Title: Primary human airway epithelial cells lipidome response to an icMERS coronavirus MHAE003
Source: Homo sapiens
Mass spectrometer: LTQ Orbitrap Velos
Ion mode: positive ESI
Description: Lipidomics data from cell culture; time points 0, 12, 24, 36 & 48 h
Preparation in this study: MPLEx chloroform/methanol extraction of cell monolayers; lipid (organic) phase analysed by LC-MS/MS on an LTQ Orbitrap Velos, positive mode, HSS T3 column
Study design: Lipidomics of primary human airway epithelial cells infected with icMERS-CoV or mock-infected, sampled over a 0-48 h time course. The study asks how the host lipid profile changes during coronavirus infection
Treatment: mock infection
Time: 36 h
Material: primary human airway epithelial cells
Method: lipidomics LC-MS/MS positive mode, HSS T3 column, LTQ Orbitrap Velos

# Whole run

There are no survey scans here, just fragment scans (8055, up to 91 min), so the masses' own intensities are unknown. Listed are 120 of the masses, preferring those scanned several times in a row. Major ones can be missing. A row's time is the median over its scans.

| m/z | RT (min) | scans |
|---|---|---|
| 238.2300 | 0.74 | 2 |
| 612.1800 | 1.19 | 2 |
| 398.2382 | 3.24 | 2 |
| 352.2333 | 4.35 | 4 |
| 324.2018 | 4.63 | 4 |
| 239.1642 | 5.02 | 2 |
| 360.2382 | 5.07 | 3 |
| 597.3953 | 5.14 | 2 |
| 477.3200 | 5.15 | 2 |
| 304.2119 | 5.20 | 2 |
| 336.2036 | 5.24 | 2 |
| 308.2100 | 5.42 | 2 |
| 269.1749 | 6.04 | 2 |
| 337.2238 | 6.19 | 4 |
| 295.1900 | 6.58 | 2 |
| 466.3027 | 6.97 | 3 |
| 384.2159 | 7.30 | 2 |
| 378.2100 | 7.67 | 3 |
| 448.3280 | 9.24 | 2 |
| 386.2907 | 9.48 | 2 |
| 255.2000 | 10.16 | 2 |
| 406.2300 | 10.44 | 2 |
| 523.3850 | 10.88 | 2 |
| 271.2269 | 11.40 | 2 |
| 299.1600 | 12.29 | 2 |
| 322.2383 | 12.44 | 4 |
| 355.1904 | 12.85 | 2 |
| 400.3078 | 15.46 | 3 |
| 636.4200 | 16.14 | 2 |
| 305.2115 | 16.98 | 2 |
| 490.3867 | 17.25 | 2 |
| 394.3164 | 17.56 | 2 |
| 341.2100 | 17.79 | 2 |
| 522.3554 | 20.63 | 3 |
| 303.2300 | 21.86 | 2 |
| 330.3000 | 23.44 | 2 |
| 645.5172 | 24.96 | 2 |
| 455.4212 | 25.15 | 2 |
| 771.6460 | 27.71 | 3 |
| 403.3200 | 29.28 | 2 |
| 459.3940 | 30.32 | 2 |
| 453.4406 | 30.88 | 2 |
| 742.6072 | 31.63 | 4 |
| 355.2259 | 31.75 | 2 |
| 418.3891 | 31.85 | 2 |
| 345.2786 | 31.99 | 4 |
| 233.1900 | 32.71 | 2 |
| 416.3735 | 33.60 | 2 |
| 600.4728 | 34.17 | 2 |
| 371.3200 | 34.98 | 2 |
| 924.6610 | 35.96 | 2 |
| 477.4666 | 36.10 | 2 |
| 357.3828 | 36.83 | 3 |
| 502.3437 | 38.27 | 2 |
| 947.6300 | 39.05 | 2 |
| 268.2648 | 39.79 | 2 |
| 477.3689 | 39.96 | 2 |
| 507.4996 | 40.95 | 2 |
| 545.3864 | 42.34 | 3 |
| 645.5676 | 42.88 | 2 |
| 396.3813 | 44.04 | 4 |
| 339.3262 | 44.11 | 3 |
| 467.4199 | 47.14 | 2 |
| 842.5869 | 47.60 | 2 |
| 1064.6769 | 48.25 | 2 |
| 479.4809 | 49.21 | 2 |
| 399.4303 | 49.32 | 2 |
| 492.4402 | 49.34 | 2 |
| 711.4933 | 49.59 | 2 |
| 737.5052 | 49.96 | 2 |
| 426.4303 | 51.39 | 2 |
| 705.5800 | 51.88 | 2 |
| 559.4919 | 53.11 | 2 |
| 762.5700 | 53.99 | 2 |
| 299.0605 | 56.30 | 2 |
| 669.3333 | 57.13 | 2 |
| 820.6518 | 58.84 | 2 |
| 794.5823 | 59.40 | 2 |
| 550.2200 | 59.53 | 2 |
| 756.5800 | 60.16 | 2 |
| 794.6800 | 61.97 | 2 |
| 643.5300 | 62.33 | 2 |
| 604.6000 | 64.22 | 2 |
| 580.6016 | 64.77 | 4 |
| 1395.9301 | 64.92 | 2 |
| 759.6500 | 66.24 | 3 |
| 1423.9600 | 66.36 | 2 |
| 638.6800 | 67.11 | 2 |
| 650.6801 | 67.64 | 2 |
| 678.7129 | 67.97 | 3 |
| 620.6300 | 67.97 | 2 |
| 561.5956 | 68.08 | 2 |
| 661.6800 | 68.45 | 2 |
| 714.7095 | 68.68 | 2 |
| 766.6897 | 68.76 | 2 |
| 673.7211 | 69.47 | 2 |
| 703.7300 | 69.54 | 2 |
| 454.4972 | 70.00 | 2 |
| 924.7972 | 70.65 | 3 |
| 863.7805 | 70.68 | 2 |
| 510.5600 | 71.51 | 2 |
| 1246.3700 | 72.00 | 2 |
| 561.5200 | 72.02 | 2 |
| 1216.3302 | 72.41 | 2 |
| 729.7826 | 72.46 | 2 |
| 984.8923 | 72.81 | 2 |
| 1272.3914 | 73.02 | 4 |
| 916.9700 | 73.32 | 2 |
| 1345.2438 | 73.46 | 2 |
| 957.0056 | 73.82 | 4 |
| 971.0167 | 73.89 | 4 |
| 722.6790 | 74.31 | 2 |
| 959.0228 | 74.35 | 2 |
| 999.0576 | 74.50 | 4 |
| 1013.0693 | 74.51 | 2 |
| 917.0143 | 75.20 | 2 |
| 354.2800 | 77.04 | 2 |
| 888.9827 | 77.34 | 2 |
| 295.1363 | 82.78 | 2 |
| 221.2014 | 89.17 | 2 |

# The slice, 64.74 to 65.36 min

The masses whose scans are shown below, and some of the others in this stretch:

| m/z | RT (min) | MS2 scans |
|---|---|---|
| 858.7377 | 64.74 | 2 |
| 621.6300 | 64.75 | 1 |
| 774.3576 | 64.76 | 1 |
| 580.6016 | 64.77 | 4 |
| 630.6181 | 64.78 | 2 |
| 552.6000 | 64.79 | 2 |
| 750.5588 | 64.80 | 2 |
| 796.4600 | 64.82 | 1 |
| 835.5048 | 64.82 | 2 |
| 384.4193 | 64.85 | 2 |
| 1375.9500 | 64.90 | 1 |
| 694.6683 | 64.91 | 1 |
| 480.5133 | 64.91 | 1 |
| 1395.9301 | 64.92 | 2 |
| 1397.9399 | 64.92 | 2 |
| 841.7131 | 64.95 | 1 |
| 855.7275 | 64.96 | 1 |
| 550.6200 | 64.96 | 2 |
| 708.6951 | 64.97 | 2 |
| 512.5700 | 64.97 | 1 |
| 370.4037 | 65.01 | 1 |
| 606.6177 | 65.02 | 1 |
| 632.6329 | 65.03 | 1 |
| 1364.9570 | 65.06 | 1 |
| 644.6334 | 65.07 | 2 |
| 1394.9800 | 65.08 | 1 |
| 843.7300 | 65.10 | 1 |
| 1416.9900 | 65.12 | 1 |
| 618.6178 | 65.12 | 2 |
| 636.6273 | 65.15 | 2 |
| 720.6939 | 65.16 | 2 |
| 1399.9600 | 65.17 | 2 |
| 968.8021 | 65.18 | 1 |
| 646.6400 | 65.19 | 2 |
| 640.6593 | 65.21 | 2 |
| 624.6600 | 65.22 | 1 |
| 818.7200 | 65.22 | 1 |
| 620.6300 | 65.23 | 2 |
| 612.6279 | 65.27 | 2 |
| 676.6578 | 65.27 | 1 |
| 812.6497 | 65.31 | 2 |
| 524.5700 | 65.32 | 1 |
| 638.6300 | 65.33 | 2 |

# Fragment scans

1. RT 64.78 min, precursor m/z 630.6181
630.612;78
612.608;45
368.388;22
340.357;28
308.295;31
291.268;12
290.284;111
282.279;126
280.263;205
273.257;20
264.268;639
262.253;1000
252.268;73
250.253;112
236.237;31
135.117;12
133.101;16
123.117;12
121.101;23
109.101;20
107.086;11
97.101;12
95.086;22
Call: Fragments are those of a ceramide. Mass fits Cer 42:2;O2, C42H81NO3, as [M+H-H2O]+. Sum composition; the individual chains are not resolved.
Peaks: m/z 630.612 precursor; m/z 612.608 C42H78NO+ (loss of H2O); m/z 290.284 C20H36N+; m/z 282.279 C18H36NO+; m/z 280.263 C18H34NO+; m/z 264.268 C18H34N+; m/z 262.253 C18H32N+; m/z 252.268 C17H34N+; m/z 250.253 C17H32N+

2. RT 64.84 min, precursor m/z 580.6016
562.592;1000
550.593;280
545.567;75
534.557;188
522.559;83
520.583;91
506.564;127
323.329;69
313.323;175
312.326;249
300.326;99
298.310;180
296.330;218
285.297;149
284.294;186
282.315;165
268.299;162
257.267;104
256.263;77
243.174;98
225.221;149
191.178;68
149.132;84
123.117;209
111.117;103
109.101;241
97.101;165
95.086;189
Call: Ion C38H78NO2+, likely [M+H]+ of C38H77NO2; structure open.
Peaks: m/z 562.592 C38H76NO+ (loss of H2O); m/z 550.593 C37H76NO+ (loss of CH2O); m/z 545.567 C38H73O+ (loss of H2O + NH3); m/z 534.557 C36H72NO+ (loss of C2H6O); m/z 522.559 C35H72NO+ (loss of C3H6O); m/z 520.583 C36H74N+ (loss of C2H4O2); m/z 506.564 C35H72N+ (loss of C3H6O2); m/z 323.329 C22H43O+; m/z 312.326 C20H42NO+; m/z 300.326 C19H42NO+; m/z 298.310 C19H40NO+; m/z 296.330 C20H42N+; m/z 284.294 C18H38NO+; m/z 282.315 C19H40N+; m/z 268.299 C18H38N+; m/z 256.263 C16H34NO+; m/z 225.221 C15H29O+; m/z 191.178 C14H23+; m/z 149.132 C11H17+; m/z 123.117 C9H15+; m/z 111.117 C8H15+; m/z 109.101 C8H13+; m/z 97.101 C7H13+; m/z 95.086 C7H11+

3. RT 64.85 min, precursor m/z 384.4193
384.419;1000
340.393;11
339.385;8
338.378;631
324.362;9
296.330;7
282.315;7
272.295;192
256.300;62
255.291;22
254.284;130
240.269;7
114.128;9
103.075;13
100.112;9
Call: Composition C25H54NO+; not identified further.
Peaks: m/z 384.419 precursor; m/z 338.378 C23H48N+ (loss of C2H6O); m/z 272.295 C17H38NO+; m/z 256.300 C17H38N+; m/z 254.284 C17H36N+

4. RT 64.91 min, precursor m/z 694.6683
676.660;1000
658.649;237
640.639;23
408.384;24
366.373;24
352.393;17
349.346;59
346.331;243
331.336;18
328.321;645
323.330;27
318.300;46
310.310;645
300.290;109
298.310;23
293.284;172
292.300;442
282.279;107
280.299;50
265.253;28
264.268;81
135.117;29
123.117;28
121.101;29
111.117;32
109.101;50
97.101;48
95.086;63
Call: Ion C44H88NO4+, likely [M+H]+ of C44H87NO4; structure open.
Peaks: m/z 676.660 C44H86NO3+ (loss of H2O); m/z 658.649 C44H84NO2+ (loss of 2 H2O); m/z 349.346 C24H45O+; m/z 346.331 C20H44NO3+; m/z 328.321 C20H42NO2+; m/z 318.300 C18H40NO3+; m/z 310.310 C20H40NO+; m/z 300.290 C18H38NO2+; m/z 293.284 C20H37O+; m/z 292.300 C20H38N+; m/z 282.279 C18H36NO+; m/z 280.299 C19H38N+; m/z 264.268 C18H34N+; m/z 109.101 C8H13+; m/z 97.101 C7H13+; m/z 95.086 C7H11+

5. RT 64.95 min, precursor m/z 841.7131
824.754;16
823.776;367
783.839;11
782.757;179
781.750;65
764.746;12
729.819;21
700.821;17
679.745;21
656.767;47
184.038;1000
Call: Best ion formula, uncertain: C50H97O9+. Another ion of the same compound would help confirm this.
Peaks: m/z 184.038 C8H8O5+•

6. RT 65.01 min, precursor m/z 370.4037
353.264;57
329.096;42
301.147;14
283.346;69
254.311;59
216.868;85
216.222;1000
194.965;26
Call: Best ion formula, uncertain: C24H52NO+.

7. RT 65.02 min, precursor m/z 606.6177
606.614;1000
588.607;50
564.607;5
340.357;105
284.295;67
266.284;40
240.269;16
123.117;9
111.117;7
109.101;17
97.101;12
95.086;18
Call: Composition C40H80NO2+; not identified further. Likely class: Sphingolipids.
Peaks: m/z 606.614 precursor; m/z 588.607 C40H78NO+ (loss of H2O); m/z 564.607 C38H78NO+ (loss of C2H2O); m/z 340.357 C22H46NO+; m/z 284.295 C18H38NO+; m/z 266.284 C18H36N+; m/z 240.269 C16H34N+; m/z 123.117 C9H15+; m/z 111.117 C8H15+; m/z 109.101 C8H13+; m/z 97.101 C7H13+; m/z 95.086 C7H11+

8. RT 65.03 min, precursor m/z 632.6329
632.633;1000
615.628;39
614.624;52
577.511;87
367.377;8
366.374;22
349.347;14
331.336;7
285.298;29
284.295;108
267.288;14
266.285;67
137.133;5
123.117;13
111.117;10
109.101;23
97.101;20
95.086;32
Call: Composition C42H82NO2+; not identified further.
Peaks: m/z 632.633 precursor; m/z 614.624 C42H80NO+ (loss of H2O); m/z 366.374 C24H48NO+; m/z 349.347 C24H45O+; m/z 331.336 C24H43+; m/z 284.295 C18H38NO+; m/z 266.285 C18H36N+; m/z 137.133 C10H17+; m/z 123.117 C9H15+; m/z 111.117 C8H15+; m/z 109.101 C8H13+; m/z 97.101 C7H13+; m/z 95.086 C7H11+

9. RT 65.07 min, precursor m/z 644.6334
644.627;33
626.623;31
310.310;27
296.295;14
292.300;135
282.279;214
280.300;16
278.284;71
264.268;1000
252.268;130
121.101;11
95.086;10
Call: Lipid: Cer 18:1;O2/25:1 (C43H83NO3, [M+H-H2O]+). Double-bond positions are not determined.
Peaks: m/z 644.627 precursor; m/z 292.300 C20H38N+; m/z 282.279 C18H36NO+; m/z 278.284 C19H36N+; m/z 264.268 C18H34N+; m/z 252.268 C17H34N+

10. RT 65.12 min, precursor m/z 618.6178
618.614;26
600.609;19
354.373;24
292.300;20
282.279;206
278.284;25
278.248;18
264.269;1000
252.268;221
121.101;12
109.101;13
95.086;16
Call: Lipid: Cer 18:1;O2/23:0 (C41H81NO3, [M+H-H2O]+).
Peaks: m/z 618.614 precursor; m/z 282.279 C18H36NO+; m/z 264.269 C18H34N+; m/z 252.268 C17H34N+

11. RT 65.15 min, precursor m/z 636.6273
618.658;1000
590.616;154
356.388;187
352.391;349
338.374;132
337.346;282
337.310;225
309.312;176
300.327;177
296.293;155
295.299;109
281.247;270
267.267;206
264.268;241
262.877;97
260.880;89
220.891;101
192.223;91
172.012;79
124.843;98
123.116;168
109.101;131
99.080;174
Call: Best ion formula, uncertain: C41H82NO3+.
Peaks: m/z 356.388 C23H50NO+; m/z 337.346 C23H45O+; m/z 337.310 C22H41O2+; m/z 300.327 C19H42NO+; m/z 296.293 C19H38NO+; m/z 295.299 C20H39O+; m/z 281.247 C18H33O2+; m/z 267.267 C18H35O+; m/z 264.268 C18H34N+; m/z 123.116 C9H15+; m/z 109.101 C8H13+; m/z 99.080 C6H11O+

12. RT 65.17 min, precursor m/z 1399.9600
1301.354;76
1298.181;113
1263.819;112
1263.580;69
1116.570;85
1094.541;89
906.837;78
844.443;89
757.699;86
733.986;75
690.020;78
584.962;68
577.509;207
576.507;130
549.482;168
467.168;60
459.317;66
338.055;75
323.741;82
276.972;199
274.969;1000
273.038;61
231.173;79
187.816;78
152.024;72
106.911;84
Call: Best ion formula, uncertain: C77H141O17P2+. This spectrum alone may not be enough to confirm it.
Peaks: m/z 231.173 C16H23O+

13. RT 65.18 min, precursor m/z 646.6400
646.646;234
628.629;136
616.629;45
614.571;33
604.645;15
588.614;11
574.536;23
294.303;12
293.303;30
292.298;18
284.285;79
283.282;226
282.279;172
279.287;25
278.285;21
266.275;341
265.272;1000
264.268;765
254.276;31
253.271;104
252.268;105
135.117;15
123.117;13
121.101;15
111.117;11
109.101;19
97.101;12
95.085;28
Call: Best ion formula, uncertain: C43H82NO2+. What was isolated is the M+2 isotope of that ion.

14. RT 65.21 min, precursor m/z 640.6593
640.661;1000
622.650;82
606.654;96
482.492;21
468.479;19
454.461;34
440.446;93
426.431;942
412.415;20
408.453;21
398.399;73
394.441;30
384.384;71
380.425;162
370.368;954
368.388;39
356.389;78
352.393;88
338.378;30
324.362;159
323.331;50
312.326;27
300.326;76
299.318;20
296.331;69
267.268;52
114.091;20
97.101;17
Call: Best ion formula, uncertain: C41H86NO3+.
Peaks: m/z 640.661 precursor; m/z 622.650 C41H84NO2+ (loss of H2O); m/z 440.446 C28H58NO2+; m/z 426.431 C27H56NO2+; m/z 398.399 C25H52NO2+; m/z 384.384 C24H50NO2+; m/z 380.425 C26H54N+; m/z 370.368 C23H48NO2+; m/z 368.388 C24H50NO+; m/z 356.389 C23H50NO+; m/z 352.393 C24H50N+; m/z 324.362 C22H46N+; m/z 323.331 C22H43O+; m/z 300.326 C19H42NO+; m/z 296.331 C20H42N+; m/z 267.268 C18H35O+

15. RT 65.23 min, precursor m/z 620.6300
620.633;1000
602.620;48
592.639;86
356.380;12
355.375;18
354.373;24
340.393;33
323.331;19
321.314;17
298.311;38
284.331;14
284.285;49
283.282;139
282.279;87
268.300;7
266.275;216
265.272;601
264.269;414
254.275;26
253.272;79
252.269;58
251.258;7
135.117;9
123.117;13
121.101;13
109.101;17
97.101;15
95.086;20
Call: Reads as inorganic or metal-containing ion. A better scan would help confirm this.

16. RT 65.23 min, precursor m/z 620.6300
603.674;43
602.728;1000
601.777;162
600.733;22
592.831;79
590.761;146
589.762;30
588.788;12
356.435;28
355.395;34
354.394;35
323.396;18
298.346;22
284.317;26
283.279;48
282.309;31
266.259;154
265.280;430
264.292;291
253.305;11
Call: Reads as inorganic or metal-containing ion. A better scan would help confirm this.

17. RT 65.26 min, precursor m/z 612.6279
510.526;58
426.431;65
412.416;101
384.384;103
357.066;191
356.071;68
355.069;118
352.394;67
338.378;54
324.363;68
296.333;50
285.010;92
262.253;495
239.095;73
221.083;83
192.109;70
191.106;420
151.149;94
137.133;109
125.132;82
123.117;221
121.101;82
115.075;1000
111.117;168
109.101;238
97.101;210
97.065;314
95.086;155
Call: Tentative formulas, best first: C39H82NO3+, score 0.39. Fragments with one fitting formula: 151.149 C11H19+, 137.133 C10H17+, 125.132 C9H17+, 123.117 C9H15+, 121.101 C9H13+, 111.117 C8H15+, 109.101 C8H13+, 97.101 C7H13+, 95.086 C7H11+.

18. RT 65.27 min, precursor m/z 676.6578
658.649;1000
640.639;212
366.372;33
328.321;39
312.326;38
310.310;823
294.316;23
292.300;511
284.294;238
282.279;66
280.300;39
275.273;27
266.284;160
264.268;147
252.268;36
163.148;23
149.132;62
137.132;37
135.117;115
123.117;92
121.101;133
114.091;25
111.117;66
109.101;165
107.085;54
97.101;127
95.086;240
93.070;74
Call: Ion C44H86NO3+, likely [M+H]+ of C44H85NO3; structure open.
Peaks: m/z 658.649 C44H84NO2+ (loss of H2O); m/z 640.639 C44H82NO+ (loss of 2 H2O); m/z 310.310 C20H40NO+; m/z 292.300 C20H38N+; m/z 284.294 C18H38NO+; m/z 282.279 C18H36NO+; m/z 266.284 C18H36N+; m/z 264.268 C18H34N+; m/z 149.132 C11H17+; m/z 135.117 C10H15+; m/z 123.117 C9H15+; m/z 121.101 C9H13+; m/z 111.117 C8H15+; m/z 109.101 C8H13+; m/z 107.085 C8H11+; m/z 97.101 C7H13+; m/z 95.086 C7H11+; m/z 93.070 C7H9+

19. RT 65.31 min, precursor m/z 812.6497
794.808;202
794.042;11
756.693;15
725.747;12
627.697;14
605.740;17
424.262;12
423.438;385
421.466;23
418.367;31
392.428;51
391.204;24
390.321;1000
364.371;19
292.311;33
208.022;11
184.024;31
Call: Composition C47H91NO7P+; not identified further. A better scan would help confirm this.

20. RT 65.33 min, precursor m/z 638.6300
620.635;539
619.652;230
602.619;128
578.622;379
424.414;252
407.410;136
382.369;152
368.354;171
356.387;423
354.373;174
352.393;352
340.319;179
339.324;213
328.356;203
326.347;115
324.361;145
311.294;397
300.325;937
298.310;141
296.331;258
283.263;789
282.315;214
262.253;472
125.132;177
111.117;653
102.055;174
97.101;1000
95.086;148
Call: Fragments with one fitting formula: 125.132 C9H17+, 111.117 C8H15+, 102.055 C4H8NO2+, 97.101 C7H13+, 95.086 C7H11+.

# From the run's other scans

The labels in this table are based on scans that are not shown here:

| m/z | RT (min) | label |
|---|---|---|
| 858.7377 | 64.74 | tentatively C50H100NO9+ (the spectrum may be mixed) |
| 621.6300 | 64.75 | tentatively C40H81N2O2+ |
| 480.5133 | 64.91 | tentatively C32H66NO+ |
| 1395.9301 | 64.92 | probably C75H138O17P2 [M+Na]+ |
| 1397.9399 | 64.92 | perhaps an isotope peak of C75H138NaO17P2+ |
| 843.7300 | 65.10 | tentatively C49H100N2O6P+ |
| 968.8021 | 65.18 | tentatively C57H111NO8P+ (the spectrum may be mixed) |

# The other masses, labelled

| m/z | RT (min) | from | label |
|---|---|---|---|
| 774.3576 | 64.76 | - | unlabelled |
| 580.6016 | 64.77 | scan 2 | probably C38H77NO2 [M+H]+ |
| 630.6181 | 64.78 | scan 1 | Cer 42:2;O2, C42H81NO3 [M+H-H2O]+ |
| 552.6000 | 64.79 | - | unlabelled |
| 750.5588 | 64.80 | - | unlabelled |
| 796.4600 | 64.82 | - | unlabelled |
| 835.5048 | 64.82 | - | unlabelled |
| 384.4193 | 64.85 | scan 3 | C25H54NO+ |
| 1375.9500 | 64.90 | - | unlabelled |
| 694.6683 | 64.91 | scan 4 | probably C44H87NO4 [M+H]+ |
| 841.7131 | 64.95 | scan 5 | tentatively C50H97O9+ |
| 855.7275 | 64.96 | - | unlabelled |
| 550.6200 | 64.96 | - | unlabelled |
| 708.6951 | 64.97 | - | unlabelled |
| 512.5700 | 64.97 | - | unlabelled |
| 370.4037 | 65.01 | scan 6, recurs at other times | tentatively C24H52NO+ (perhaps background, or a peak's tail) |
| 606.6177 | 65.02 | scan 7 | C40H80NO2+ |
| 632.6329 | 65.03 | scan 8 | C42H82NO2+ |
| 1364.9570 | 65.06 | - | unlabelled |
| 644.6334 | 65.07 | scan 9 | Cer 18:1;O2/25:1, C43H83NO3 [M+H-H2O]+ |
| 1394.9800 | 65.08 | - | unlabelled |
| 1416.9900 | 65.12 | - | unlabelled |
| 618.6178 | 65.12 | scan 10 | Cer 18:1;O2/23:0, C41H81NO3 [M+H-H2O]+ |
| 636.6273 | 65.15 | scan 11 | tentatively C41H82NO3+ |
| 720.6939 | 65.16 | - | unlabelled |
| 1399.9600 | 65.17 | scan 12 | tentatively C77H141O17P2+ |
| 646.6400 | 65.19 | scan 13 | perhaps an isotope peak of C43H82NO2+ |
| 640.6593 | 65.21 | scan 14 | tentatively C41H86NO3+ |
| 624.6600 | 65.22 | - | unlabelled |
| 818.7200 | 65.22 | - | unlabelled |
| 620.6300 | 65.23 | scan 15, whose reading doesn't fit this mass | unlabelled |
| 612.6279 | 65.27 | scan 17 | unlabelled |
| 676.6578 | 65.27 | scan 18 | probably C44H85NO3 [M+H]+ |
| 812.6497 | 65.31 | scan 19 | probably C47H91NO7P+ |
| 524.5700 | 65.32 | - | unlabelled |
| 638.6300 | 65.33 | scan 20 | unlabelled |